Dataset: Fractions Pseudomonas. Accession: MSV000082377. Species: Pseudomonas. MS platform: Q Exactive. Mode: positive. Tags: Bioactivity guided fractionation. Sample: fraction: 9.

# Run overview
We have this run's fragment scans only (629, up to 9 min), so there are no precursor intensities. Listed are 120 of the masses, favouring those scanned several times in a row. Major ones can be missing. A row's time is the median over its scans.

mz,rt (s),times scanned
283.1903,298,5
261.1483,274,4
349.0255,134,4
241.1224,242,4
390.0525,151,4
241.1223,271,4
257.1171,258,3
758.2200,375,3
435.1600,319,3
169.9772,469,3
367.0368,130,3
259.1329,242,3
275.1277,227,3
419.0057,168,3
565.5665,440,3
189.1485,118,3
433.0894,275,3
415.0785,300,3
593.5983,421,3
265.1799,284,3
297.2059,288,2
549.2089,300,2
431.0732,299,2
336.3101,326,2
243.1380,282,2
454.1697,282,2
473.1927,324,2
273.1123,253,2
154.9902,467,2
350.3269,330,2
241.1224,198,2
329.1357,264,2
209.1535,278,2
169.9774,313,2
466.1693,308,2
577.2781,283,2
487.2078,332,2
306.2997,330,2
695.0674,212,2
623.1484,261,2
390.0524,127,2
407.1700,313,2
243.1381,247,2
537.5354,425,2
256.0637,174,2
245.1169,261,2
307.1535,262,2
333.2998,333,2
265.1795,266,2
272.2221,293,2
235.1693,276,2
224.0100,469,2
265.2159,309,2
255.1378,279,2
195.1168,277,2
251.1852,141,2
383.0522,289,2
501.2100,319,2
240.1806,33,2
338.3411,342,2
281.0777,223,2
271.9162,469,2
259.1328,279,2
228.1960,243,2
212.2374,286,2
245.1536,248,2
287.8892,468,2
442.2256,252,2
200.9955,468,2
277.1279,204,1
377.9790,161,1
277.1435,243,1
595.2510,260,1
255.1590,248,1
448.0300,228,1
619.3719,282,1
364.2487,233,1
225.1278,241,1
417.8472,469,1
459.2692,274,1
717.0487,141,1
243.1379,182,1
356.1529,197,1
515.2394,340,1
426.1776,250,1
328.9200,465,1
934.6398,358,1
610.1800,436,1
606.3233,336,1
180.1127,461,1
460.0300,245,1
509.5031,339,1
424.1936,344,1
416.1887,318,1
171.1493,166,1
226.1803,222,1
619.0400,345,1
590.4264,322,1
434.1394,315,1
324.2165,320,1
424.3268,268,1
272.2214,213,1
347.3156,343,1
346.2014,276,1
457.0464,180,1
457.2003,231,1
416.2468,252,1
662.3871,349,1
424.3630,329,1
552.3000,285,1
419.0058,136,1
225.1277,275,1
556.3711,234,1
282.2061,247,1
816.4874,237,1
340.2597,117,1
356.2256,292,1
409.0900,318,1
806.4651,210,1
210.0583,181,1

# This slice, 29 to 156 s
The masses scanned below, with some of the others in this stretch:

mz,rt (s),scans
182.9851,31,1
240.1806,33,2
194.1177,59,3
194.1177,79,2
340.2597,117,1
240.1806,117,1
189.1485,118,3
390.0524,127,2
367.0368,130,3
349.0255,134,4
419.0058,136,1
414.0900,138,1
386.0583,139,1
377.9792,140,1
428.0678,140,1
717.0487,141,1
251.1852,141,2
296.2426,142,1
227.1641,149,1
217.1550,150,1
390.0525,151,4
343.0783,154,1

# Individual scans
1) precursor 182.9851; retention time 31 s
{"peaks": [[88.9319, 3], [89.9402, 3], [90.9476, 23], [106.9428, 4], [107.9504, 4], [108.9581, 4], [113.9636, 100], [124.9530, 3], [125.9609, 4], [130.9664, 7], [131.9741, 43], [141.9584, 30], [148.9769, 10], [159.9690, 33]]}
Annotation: Reads as iron adduct ion (FeC5H7N2O2+). (p = 0.91)

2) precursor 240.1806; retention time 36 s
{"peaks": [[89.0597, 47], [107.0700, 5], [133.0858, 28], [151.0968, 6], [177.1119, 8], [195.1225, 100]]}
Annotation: Neutral losses: C2H7N to 195.1225. Likely 3,6,9,12-Tetraoxatetradecan-1-ol, CCOCCOCCOCCOCCO (C10H22O5, [M+NH4]+). (p = 0.73). Class: Organooxygen compounds.
Chance of each structure for C10H22O5 [M+NH4]+:
- 3,6,9,12-Tetraoxatetradecan-1-ol, CCOCCOCCOCCOCCO (73%)
- other (27%)

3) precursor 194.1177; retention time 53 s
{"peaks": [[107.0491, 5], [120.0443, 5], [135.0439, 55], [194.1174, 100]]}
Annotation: Ion formula C11H16NO2+; adduct and structure open. (p = 0.99)

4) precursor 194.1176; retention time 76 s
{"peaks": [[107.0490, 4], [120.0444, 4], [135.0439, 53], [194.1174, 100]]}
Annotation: Ion formula C11H16NO2+; adduct and structure open. (p = 0.99)

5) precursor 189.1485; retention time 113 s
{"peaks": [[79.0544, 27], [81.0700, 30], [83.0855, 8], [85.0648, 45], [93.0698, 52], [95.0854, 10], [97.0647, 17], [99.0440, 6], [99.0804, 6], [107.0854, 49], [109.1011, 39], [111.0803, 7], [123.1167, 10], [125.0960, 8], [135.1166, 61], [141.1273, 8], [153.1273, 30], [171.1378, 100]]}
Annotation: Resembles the [M+H]+ spectrum of gamma-Decalactone (CCCCCCC1CCC(=O)O1, m/z 171.1380); the precursor differs by +H2O. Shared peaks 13, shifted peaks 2. That gives C10H21O3+. The link is tentative.

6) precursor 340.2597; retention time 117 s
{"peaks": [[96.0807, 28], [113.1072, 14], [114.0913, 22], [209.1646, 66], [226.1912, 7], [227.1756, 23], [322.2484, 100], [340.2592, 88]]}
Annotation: Neutral losses: H2O to 322.2484. Likely O=C1CCCCCNC(=O)CCCCCNC(=O)CCCCCN1 (C18H33N3O3, [M+H]+). (p = 0.75). Class: Lactams.
Chance of each structure for C18H33N3O3 [M+H]+:
- O=C1CCCCCNC(=O)CCCCCNC(=O)CCCCCN1 (75%)
- other (25%)

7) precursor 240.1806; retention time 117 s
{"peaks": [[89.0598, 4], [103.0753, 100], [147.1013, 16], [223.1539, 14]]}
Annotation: Tetraglyme, COCCOCCOCCOCCOC; C10H22O5, [M+NH4]+. No standard was run. (p = 0.97). Class: Organooxygen compounds.
Chance of each structure for C10H22O5 [M+NH4]+:
- Tetraglyme, COCCOCCOCCOCCOC (97%)
- other (3%)

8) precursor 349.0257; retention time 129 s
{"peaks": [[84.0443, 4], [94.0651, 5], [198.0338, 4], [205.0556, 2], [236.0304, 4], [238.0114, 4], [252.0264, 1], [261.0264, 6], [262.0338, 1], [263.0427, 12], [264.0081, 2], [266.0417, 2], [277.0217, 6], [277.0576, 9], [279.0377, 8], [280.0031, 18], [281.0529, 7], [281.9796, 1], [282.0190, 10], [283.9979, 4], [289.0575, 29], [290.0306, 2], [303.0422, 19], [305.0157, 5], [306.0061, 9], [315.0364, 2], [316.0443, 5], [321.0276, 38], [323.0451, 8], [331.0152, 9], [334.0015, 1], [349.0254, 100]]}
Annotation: Neutral losses: H2O to 331.0152. Fragments with one fitting formula: 94.0651 C6H8N+, 84.0443 C4H6NO+. No formula scored well. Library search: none.

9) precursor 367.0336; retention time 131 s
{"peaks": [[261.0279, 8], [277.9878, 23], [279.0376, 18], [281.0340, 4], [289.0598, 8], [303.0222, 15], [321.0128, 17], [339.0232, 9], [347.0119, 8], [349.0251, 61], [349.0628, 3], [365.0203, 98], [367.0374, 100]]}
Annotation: Candidate ion formulas, none certain: C19H9F2N2O2S+, score 0.67. If right, neutral C19H8F2N2O2S, [M+H]+. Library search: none.

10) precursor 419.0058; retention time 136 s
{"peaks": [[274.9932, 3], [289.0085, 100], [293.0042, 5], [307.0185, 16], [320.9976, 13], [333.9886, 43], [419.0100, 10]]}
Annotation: Reads as iron adduct ion (FeC17H15O9+). (p = 0.53)

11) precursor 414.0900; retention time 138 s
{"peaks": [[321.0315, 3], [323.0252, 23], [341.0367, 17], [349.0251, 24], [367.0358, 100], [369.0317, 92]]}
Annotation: Neutral losses: C2H7N to 369.0317, C3H9NO2 to 323.0252. No formula scored well. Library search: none.

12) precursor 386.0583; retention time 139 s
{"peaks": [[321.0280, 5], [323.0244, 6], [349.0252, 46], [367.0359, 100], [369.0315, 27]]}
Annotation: Neutral losses: NH3 to 369.0315. Ion formula probably C16H12F4N3O2S+. Much of the strong signal is not assigned to this ion.

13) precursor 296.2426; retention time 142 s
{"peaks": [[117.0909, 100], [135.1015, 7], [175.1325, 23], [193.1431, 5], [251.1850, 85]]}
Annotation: Neutral losses: C2H7N to 251.1850. [M+NH4]+ of C14H30O5; best candidate, uncertain: CCOCC(C)OCC(C)OCC(C)OCC(C)O. (p = 0.62). Class: Organooxygen compounds.
Chance of each structure for C14H30O5 [M+NH4]+:
- CCOCC(C)OCC(C)OCC(C)OCC(C)O (62%)
- 2-[2-[2-(2-ethoxypropoxy)propoxy]propoxy]propan-1-ol, CCOC(C)COC(C)COC(C)COC(C)CO (6%)
- other (32%)

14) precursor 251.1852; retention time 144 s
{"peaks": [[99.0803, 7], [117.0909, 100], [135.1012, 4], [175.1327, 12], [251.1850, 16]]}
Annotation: Ion formula C12H27O5+; adduct and structure open. (p = 1.00)

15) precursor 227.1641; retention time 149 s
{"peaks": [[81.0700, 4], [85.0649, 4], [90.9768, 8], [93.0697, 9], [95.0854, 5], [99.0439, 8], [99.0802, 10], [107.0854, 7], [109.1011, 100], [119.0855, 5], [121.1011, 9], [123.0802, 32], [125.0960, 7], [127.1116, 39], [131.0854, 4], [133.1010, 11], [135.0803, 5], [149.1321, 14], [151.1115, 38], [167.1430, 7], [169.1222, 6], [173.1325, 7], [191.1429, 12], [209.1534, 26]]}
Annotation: C13H23O3+; most likely C13H22O3 as [M+H]+. No structure assigned. (p = 0.90).
Chance of each structure for C13H22O3 [M+H]+:
- 6,6-dimethyl-2,5,10-undecanetrione, CC(=O)CCCC(C)(C)C(=O)CCC(C)=O (19%)
- other (81%)

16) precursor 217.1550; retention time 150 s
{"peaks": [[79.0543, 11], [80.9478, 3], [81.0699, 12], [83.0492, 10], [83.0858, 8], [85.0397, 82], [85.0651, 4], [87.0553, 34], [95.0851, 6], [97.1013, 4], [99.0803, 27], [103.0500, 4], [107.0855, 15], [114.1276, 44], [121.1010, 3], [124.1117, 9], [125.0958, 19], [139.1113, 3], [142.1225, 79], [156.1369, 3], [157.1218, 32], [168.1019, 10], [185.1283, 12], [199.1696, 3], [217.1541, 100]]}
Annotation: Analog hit: prima-1 | O=C1C2CCN(CC2)C1(CO)CO | [M+NH4]+ | delta +14.0157 | +CH2. 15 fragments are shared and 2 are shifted. So [M+NH4]+ of C10H17NO3. The link is tentative.

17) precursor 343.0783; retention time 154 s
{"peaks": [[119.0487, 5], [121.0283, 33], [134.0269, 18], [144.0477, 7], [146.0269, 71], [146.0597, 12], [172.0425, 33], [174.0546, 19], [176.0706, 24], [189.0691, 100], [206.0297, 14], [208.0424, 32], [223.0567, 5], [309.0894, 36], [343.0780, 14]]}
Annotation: Neutral losses: H2S to 309.0894. C14H19N2O4S2+; most likely C14H18N2O4S2 as [M+H]+. No structure assigned. (p = 0.71)

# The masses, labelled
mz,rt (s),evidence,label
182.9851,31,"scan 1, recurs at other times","probably an iron adduct ion (perhaps background, or a peak's tail)"
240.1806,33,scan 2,"likely 3,6,9,12-Tetraoxatetradecan-1-ol, C10H22O5 [M+NH4]+, usually a lab contaminant"
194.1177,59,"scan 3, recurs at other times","C11H16NO2+ (perhaps background, or a peak's tail)"
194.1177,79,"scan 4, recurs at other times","C11H16NO2+ (perhaps background, or a peak's tail)"
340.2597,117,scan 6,"likely O=C1CCCCCNC(=O)CCCCCNC(=O)CCCCCN1, C18H33N3O3 [M+H]+, usually a lab contaminant"
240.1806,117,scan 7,"Tetraglyme, C10H22O5 [M+NH4]+, usually a lab contaminant"
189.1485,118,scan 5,C10H21O3+
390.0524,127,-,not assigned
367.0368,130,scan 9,not assigned
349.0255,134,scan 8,not assigned
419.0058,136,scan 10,probably an iron adduct ion
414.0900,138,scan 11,not assigned
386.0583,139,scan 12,tentatively C16H12F4N3O2S+ (the spectrum may be mixed)
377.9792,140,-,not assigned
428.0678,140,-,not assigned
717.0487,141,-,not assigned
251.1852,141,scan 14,C12H27O5+
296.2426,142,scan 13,"tentatively CCOCC(C)OCC(C)OCC(C)OCC(C)O, C14H30O5 [M+NH4]+, usually a lab contaminant"
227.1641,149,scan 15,probably C13H22O3 [M+H]+
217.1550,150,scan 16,probably C10H17NO3 [M+NH4]+
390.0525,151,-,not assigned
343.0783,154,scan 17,probably C14H18N2O4S2 [M+H]+